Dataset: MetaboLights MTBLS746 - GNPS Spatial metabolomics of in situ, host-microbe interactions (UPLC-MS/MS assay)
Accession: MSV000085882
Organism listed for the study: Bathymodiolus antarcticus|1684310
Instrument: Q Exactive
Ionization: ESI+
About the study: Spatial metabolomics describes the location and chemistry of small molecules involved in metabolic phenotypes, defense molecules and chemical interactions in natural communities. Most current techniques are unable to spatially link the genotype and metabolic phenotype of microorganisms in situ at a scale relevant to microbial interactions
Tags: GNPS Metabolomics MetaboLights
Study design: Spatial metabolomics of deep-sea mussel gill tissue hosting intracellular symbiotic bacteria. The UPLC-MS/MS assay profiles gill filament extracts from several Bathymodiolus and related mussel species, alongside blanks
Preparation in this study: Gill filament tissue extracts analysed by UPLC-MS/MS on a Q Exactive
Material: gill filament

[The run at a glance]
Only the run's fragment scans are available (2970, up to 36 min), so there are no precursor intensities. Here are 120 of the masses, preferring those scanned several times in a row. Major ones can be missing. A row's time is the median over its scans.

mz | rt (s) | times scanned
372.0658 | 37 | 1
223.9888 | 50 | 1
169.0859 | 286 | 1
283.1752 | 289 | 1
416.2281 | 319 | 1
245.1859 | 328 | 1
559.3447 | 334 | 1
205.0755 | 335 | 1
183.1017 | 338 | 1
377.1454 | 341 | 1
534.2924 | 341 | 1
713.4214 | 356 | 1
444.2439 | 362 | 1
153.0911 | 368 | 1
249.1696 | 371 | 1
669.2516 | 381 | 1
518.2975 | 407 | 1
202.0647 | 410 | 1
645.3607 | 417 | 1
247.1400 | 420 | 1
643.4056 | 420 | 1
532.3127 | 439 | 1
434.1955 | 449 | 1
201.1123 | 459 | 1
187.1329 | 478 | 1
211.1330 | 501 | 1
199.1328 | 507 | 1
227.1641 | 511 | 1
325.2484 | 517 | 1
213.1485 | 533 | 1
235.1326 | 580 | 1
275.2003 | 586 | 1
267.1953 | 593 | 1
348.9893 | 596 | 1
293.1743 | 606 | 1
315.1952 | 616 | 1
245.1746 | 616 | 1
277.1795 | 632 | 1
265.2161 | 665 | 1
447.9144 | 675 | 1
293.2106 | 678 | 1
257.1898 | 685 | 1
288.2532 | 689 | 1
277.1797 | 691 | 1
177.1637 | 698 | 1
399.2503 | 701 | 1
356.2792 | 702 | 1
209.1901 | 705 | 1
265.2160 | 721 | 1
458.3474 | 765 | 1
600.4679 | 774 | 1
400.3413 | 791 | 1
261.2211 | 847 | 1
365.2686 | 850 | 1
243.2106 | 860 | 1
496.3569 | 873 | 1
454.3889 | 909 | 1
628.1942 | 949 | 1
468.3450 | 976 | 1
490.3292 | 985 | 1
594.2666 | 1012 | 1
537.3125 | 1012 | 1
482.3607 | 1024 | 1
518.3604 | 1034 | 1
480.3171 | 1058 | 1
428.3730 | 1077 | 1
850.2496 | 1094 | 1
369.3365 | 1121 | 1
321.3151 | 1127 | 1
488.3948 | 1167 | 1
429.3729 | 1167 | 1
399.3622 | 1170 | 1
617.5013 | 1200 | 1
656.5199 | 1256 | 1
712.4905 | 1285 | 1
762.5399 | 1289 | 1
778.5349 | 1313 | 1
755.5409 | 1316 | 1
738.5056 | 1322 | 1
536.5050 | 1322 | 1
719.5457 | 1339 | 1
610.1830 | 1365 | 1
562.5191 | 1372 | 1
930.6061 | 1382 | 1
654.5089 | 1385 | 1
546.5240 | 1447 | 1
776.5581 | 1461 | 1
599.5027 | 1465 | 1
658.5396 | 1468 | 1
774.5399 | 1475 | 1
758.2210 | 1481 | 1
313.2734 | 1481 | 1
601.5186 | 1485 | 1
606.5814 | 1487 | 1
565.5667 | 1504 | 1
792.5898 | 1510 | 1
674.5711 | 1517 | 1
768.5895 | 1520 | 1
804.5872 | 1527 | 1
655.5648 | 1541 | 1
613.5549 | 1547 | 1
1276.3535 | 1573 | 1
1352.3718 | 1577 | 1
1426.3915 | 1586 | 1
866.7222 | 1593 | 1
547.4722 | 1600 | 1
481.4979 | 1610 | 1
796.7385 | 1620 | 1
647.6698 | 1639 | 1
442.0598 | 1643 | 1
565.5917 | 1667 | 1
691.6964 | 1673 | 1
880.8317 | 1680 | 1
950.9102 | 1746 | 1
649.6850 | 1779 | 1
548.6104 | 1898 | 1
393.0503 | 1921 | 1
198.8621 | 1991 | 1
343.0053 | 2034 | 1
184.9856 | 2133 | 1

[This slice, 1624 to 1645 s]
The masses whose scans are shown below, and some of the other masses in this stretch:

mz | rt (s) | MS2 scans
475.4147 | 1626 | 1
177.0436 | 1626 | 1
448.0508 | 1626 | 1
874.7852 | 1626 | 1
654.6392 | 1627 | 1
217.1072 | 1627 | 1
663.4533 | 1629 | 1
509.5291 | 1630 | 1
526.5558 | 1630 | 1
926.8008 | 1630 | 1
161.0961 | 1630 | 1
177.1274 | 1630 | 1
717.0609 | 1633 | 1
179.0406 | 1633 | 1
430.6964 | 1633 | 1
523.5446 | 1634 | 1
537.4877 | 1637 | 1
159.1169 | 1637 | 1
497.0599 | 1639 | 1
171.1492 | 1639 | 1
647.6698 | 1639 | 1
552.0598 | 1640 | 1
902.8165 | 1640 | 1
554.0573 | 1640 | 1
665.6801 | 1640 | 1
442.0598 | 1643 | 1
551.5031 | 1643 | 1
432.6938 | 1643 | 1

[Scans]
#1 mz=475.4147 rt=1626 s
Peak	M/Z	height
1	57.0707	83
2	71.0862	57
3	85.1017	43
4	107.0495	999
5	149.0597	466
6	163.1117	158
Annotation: [M+H]+ of C31H54O3; probably octadecyl 3-(3-tert-butyl-4-hydroxyphenyl)propanoate, CCCCCCCCCCCCCCCCCCOC(=O)CCc1ccc(O)c(C(C)(C)C)c1 or a near isomer. Confidence 0.71. Class: Fatty Acyls.
Peak assignments:
163.1117 C11H15O+
149.0597 C9H9O2+
107.0495 C7H7O+
85.1017 C6H13+
71.0862 C5H11+
57.0707 C4H9+

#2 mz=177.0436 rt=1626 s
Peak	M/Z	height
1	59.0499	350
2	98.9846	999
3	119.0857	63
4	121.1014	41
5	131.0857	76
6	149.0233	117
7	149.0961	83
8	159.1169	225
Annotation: Fragments with one fitting formula: 149.0233 C8H5O3+.

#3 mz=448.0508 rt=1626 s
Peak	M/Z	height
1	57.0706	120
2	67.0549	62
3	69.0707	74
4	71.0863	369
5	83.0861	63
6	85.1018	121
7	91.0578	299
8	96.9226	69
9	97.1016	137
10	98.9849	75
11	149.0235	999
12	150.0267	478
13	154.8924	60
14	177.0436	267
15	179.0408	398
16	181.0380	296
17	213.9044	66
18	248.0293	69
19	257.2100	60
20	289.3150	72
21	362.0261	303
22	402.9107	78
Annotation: Fragments with one fitting formula: 97.1016 C7H13+, 85.1018 C6H13+, 83.0861 C6H11+, 67.0549 C5H7+.

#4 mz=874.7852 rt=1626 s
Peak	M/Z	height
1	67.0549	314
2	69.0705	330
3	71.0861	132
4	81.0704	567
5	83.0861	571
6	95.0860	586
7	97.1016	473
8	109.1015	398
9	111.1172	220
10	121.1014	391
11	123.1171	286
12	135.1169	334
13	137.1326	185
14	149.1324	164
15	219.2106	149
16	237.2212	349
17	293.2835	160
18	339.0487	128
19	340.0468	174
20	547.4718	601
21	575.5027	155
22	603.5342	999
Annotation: [M+NH4]+ of TG 52:3, C55H100O6 (rule-based lipid annotation).
Peak assignments:
237.2212 C16H29O+
219.2106 C16H27+
149.1324 C11H17+
137.1326 C10H17+
135.1169 C10H15+
123.1171 C9H15+
121.1014 C9H13+
111.1172 C8H15+
109.1015 C8H13+
97.1016 C7H13+
95.0860 C7H11+
83.0861 C6H11+
81.0704 C6H9+
71.0861 C5H11+
69.0705 C5H9+
67.0549 C5H7+

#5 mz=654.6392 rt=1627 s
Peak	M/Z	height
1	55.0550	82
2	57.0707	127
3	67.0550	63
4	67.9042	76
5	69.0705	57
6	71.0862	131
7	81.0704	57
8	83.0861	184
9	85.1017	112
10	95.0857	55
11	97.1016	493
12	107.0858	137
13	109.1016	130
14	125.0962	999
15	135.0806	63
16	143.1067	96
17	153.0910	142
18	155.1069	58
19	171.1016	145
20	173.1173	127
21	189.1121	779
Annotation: Ion C41H84NO4+, likely [M+NH4]+ of C41H80O4; structure open. Confidence 0.96. Class: Fatty Acyls.
Peak assignments:
189.1121 C9H17O4+
173.1173 C9H17O3+
171.1016 C9H15O3+
155.1069 C9H15O2+
153.0910 C9H13O2+
143.1067 C8H15O2+
135.0806 C9H11O+
125.0962 C8H13O+
109.1016 C8H13+
107.0858 C8H11+
97.1016 C7H13+
95.0857 C7H11+
85.1017 C6H13+
83.0861 C6H11+
81.0704 C6H9+
71.0862 C5H11+
69.0705 C5H9+
67.0550 C5H7+
57.0707 C4H9+
55.0550 C4H7+
Candidates for C41H80O4 [M+NH4]+, with the chance of each:
dihexadecyl nonanedioate, CCCCCCCCCCCCCCCCOC(=O)CCCCCCCC(=O)OCCCCCCCCCCCCCCCC: 0.24
bis(14-methylpentadecyl) nonanedioate, CC(C)CCCCCCCCCCCCCOC(=O)CCCCCCCC(=O)OCCCCCCCCCCCCCC(C)C: 0.10
bis(2-hexyldecyl) nonanedioate, CCCCCCCCC(CCCCCC)COC(=O)CCCCCCCC(=O)OCC(CCCCCC)CCCCCCCC: 0.08
not listed: 0.58

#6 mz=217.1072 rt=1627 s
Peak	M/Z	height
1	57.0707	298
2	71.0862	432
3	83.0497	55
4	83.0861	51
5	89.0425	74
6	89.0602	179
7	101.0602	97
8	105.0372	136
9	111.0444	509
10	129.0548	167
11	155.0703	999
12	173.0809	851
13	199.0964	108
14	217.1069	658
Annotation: Composition C10H17O5+; not identified further. Confidence 0.99.
Peak assignments:
217.1069 C10H17O5+ precursor
199.0964 C10H15O4+
173.0809 C8H13O4+
155.0703 C8H11O3+
129.0548 C6H9O3+
111.0444 C6H7O2+
101.0602 C5H9O2+
89.0602 C4H9O2+
83.0861 C6H11+
83.0497 C5H7O+
71.0862 C5H11+
57.0707 C4H9+

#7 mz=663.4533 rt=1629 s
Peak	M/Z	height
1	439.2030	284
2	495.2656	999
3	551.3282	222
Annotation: Likely Tris(2,4-di-tert-butylphenyl)phosphate, CC(C)(C)c1ccc(OP(=O)(Oc2ccc(C(C)(C)C)cc2C(C)(C)C)Oc2ccc(C(C)(C)C)cc2C(C)(C)C)c(C(C)(C)C)c1 (C42H63O4P, [M+H]+).

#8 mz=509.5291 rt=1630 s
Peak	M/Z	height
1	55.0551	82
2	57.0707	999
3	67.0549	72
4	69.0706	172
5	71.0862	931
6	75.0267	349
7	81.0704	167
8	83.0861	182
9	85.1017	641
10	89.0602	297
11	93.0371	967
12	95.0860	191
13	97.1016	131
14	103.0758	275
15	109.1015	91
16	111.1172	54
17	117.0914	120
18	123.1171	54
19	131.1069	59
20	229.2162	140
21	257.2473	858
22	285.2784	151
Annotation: [M+H]+ of C34H68O2; a weak lead is 19-methylhenicosyl dodecanoate, CCCCCCCCCCCC(=O)OCCCCCCCCCCCCCCCCCCC(C)CC or something close to it. Confidence 0.50. Class: Fatty Acyls.
Peak assignments:
257.2473 C16H33O2+
229.2162 C14H29O2+
131.1069 C7H15O2+
123.1171 C9H15+
117.0914 C6H13O2+
111.1172 C8H15+
109.1015 C8H13+
103.0758 C5H11O2+
97.1016 C7H13+
95.0860 C7H11+
85.1017 C6H13+
83.0861 C6H11+
81.0704 C6H9+
71.0862 C5H11+
69.0706 C5H9+
67.0549 C5H7+
57.0707 C4H9+
55.0551 C4H7+

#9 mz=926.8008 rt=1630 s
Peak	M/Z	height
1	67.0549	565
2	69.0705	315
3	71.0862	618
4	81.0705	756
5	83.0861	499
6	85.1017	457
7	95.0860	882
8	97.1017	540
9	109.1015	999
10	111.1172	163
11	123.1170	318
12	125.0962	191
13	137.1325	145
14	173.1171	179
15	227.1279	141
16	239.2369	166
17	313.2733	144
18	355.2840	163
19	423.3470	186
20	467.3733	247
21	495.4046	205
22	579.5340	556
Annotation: Tentative composition C55H108NO9+. Confidence 0.59.
Peak assignments:
495.4046 C30H55O5+
467.3733 C28H51O5+
423.3470 C26H47O4+
239.2369 C16H31O+
227.1279 C12H19O4+
173.1171 C9H17O3+
137.1325 C10H17+
125.0962 C8H13O+
123.1170 C9H15+
111.1172 C8H15+
109.1015 C8H13+
97.1017 C7H13+
95.0860 C7H11+
85.1017 C6H13+
83.0861 C6H11+
81.0705 C6H9+
71.0862 C5H11+
69.0705 C5H9+
67.0549 C5H7+

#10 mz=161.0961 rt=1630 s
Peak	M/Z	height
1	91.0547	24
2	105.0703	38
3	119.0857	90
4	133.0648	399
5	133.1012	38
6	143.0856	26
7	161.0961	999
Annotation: Composition C11H13O+; not identified further. Confidence 1.00.
Peak assignments:
161.0961 C11H13O+ precursor
143.0856 C11H11+
133.1012 C10H13+
133.0648 C9H9O+
119.0857 C9H11+
105.0703 C8H9+
91.0547 C7H7+

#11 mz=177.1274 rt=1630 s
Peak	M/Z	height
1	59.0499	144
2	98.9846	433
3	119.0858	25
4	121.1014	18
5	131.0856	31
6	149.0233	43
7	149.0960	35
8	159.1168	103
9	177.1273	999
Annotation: Composition C12H17O+; not identified further.

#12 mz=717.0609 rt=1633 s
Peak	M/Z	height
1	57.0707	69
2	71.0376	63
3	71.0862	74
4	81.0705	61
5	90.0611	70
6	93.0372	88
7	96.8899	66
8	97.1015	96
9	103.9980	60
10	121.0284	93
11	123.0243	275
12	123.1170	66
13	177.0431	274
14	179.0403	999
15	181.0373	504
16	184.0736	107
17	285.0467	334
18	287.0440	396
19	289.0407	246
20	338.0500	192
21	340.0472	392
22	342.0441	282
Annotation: Fragments with one fitting formula: 123.1170 C9H15+, 121.0284 C7H5O2+, 97.1015 C7H13+, 81.0705 C6H9+, 71.0862 C5H11+.

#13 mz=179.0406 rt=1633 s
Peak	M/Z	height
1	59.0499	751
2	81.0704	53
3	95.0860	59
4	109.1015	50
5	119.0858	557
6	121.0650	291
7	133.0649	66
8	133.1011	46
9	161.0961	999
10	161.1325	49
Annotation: No confident match or formula.

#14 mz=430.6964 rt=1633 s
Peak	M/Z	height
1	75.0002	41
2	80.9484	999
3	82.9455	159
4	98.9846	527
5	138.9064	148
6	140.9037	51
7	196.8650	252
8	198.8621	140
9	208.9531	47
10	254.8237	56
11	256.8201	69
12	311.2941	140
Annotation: Likely inorganic or metal-containing ion. Confidence 0.80.

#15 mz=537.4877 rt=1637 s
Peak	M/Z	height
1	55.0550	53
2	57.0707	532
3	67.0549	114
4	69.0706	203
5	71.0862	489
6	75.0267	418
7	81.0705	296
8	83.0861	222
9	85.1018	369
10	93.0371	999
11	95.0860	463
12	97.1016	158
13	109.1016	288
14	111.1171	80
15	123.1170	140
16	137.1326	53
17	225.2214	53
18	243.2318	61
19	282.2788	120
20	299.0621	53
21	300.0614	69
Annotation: Composition C34H65O4+; not identified further. Confidence 1.00. Class: Glycerolipids.
Peak assignments:
243.2318 C15H31O2+
225.2214 C15H29O+
137.1326 C10H17+
123.1170 C9H15+
111.1171 C8H15+
109.1016 C8H13+
97.1016 C7H13+
95.0860 C7H11+
85.1018 C6H13+
83.0861 C6H11+
81.0705 C6H9+
71.0862 C5H11+
69.0706 C5H9+
67.0549 C5H7+
57.0707 C4H9+
55.0550 C4H7+

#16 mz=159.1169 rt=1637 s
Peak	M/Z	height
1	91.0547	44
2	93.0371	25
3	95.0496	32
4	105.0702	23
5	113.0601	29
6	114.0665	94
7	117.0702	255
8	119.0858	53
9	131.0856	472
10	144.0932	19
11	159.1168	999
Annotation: Composition C12H15+; not identified further. Confidence 0.97.
Peak assignments:
159.1168 C12H15+ precursor
131.0856 C10H11+
119.0858 C9H11+
117.0702 C9H9+
105.0702 C8H9+
91.0547 C7H7+

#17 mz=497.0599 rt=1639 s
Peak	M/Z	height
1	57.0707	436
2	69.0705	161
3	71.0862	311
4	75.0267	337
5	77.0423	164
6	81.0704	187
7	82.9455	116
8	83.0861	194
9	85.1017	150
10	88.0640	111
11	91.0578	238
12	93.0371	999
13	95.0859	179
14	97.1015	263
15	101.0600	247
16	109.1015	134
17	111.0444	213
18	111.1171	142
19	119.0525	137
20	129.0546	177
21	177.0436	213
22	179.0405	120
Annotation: Fragments with one fitting formula: 129.0546 C6H9O3+, 111.1171 C8H15+, 111.0444 C6H7O2+, 109.1015 C8H13+, 101.0600 C5H9O2+, 97.1015 C7H13+, 95.0859 C7H11+, 85.1017 C6H13+, 83.0861 C6H11+, 81.0704 C6H9+, 71.0862 C5H11+, 69.0705 C5H9+.

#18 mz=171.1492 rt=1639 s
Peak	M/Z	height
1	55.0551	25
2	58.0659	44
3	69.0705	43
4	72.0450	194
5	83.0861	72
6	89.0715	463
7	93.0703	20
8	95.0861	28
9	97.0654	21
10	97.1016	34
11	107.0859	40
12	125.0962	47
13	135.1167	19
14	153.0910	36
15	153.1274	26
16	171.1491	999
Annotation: [M+H]+ of C9H18N2O; a weak lead is 3-Cyclohexyl-1,1-dimethylurea, CN(C)C(=O)NC1CCCCC1 or something close to it. Confidence 0.54.
Peak assignments:
171.1491 C9H19N2O+ precursor
125.0962 C8H13O+
107.0859 C8H11+
97.1016 C7H13+
97.0654 C6H9O+
95.0861 C7H11+
93.0703 C7H9+
89.0715 C3H9N2O+
83.0861 C6H11+
72.0450 C3H6NO+
69.0705 C5H9+
58.0659 C3H8N+
55.0551 C4H7+
Candidates for C9H18N2O [M+H]+, with the chance of each:
3-Cyclohexyl-1,1-dimethylurea, CN(C)C(=O)NC1CCCCC1: 0.31
not listed: 0.69

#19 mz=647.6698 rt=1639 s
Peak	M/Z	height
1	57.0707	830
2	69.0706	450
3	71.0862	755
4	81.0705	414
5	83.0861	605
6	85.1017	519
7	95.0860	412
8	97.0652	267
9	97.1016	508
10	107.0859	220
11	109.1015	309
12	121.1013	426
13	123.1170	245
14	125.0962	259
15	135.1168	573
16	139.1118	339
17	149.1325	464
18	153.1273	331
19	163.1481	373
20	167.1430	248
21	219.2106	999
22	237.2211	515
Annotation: Tentative composition C44H87O2+. Confidence 0.53.
Peak assignments:
237.2211 C16H29O+
219.2106 C16H27+
167.1430 C11H19O+
163.1481 C12H19+
153.1273 C10H17O+
149.1325 C11H17+
139.1118 C9H15O+
135.1168 C10H15+
125.0962 C8H13O+
123.1170 C9H15+
121.1013 C9H13+
109.1015 C8H13+
107.0859 C8H11+
97.1016 C7H13+
97.0652 C6H9O+
95.0860 C7H11+
85.1017 C6H13+
83.0861 C6H11+
81.0705 C6H9+
71.0862 C5H11+
69.0706 C5H9+
57.0707 C4H9+
Candidates for C44H86O2 [M+H]+, with the chance of each:
octacosyl (Z)-hexadec-9-enoate, CCCCCCC=CCCCCCCCC(=O)OCCCCCCCCCCCCCCCCCCCCCCCCCCCC: 0.17
25-methylheptacosyl (Z)-hexadec-9-enoate, CCCCCCC=CCCCCCCCC(=O)OCCCCCCCCCCCCCCCCCCCCCCCCC(C)CC: 0.11
26-methylheptacosyl (Z)-hexadec-9-enoate, CCCCCCC=CCCCCCCCC(=O)OCCCCCCCCCCCCCCCCCCCCCCCCCC(C)C: 0.04
not listed: 0.68

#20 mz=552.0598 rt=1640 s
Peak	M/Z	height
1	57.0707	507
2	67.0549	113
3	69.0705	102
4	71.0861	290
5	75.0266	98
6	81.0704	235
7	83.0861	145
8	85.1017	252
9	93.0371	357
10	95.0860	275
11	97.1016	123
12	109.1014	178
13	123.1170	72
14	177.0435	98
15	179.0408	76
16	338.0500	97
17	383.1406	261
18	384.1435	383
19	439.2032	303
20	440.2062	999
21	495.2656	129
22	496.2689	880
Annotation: Fragments with one fitting formula: 123.1170 C9H15+, 109.1014 C8H13+, 97.1016 C7H13+, 95.0860 C7H11+, 85.1017 C6H13+, 83.0861 C6H11+, 81.0704 C6H9+, 71.0861 C5H11+, 69.0705 C5H9+, 67.0549 C5H7+.

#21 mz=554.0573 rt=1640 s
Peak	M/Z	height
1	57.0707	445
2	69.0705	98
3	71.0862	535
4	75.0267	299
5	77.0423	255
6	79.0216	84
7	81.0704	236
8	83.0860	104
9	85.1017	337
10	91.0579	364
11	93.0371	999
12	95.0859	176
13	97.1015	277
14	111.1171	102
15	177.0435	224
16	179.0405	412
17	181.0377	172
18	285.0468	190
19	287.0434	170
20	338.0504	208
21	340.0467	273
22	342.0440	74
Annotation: Fragments with one fitting formula: 111.1171 C8H15+, 97.1015 C7H13+, 95.0859 C7H11+, 85.1017 C6H13+, 83.0860 C6H11+, 81.0704 C6H9+, 71.0862 C5H11+, 69.0705 C5H9+.

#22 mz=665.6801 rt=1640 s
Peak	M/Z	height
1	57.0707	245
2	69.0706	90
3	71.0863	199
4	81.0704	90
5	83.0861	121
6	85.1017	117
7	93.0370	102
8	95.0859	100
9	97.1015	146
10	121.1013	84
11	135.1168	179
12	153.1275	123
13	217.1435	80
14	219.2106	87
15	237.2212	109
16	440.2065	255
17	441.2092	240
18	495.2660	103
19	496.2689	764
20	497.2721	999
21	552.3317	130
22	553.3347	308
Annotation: Fragments with one fitting formula: 153.1275 C10H17O+, 135.1168 C10H15+, 121.1013 C9H13+, 97.1015 C7H13+, 95.0859 C7H11+, 85.1017 C6H13+, 83.0861 C6H11+, 81.0704 C6H9+, 69.0706 C5H9+.

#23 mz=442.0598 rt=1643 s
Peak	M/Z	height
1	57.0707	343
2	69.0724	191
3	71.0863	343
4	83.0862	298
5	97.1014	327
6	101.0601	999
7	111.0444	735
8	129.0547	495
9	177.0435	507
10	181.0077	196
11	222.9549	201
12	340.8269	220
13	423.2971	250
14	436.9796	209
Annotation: Fragments with one fitting formula: 129.0547 C6H9O3+, 111.0444 C6H7O2+, 101.0601 C5H9O2+, 97.1014 C7H13+, 83.0862 C6H11+.

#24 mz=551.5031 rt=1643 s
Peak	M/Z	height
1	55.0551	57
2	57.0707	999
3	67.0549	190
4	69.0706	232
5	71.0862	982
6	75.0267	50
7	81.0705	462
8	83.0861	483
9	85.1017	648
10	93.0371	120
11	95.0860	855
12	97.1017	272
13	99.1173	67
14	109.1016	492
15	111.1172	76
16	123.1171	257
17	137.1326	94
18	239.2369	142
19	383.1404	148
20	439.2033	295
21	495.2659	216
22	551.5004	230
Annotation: Tentative composition C35H67O4+.
Peak assignments:
551.5004 C35H67O4+ precursor
239.2369 C16H31O+
137.1326 C10H17+
123.1171 C9H15+
111.1172 C8H15+
109.1016 C8H13+
99.1173 C7H15+
97.1017 C7H13+
95.0860 C7H11+
85.1017 C6H13+
83.0861 C6H11+
81.0705 C6H9+
71.0862 C5H11+
69.0706 C5H9+
67.0549 C5H7+
57.0707 C4H9+
55.0551 C4H7+

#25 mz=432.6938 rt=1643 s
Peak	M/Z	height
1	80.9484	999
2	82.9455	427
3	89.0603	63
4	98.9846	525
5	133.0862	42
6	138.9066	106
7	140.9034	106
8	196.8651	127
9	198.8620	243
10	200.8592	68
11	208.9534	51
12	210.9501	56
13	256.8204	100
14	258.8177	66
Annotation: Likely inorganic or metal-containing ion. Confidence 0.80.

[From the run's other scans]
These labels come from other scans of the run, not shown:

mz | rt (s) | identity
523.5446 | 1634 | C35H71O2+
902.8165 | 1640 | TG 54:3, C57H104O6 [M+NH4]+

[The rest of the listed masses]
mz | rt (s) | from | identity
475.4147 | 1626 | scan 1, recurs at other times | likely octadecyl 3-(3-tert-butyl-4-hydroxyphenyl)propanoate or an isomer, C31H54O3 [M+H]+, usually a lab contaminant (perhaps background, or a peak's tail)
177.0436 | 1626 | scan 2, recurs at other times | unknown (perhaps background, or a peak's tail)
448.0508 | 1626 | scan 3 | unknown
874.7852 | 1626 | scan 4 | TG 52:3, C55H100O6 [M+NH4]+
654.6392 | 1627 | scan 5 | probably C41H80O4 [M+NH4]+
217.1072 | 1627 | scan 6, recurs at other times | C10H17O5+ (perhaps background, or a peak's tail)
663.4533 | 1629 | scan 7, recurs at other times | likely Tris(2,4-di-tert-butylphenyl)phosphate, C42H63O4P [M+H]+, usually a lab contaminant (perhaps background, or a peak's tail)
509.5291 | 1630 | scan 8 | tentatively 19-methylhenicosyl dodecanoate or an isomer, C34H68O2 [M+H]+
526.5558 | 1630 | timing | probably [M+NH4]+ of the molecule that gives 509.5291 (tentatively 19-methylhenicosyl dodecanoate or an isomer)
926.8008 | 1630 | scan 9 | tentatively C55H108NO9+
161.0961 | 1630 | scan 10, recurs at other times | C11H13O+ (perhaps background, or a peak's tail)
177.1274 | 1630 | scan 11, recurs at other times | probably C12H17O+ (perhaps background, or a peak's tail)
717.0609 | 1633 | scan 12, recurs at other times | unknown (perhaps background, or a peak's tail)
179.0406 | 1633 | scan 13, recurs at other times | unknown (perhaps background, or a peak's tail)
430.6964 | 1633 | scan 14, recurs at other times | probably an inorganic or metal-containing ion (perhaps background, or a peak's tail)
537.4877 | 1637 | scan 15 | C34H65O4+
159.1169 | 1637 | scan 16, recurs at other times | C12H15+ (perhaps background, or a peak's tail)
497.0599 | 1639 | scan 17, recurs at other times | unknown (perhaps background, or a peak's tail)
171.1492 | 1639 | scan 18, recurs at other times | tentatively 3-Cyclohexyl-1,1-dimethylurea or an isomer, C9H18N2O [M+H]+ (perhaps background, or a peak's tail)
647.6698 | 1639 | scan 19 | tentatively C44H87O2+
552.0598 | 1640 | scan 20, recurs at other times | unknown (perhaps background, or a peak's tail)
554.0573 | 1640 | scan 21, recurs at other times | unknown (perhaps background, or a peak's tail)
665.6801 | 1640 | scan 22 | unknown
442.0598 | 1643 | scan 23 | unknown
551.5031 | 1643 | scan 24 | tentatively C35H67O4+
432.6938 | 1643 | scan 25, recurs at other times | probably an inorganic or metal-containing ion (perhaps background, or a peak's tail)

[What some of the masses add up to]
- At 1630 s, 2 masses probably come from one molecule, tentatively 19-methylhenicosyl dodecanoate or an isomer (C34H68O2): 509.5291 [M+H]+ and 526.5558 [M+NH4]+.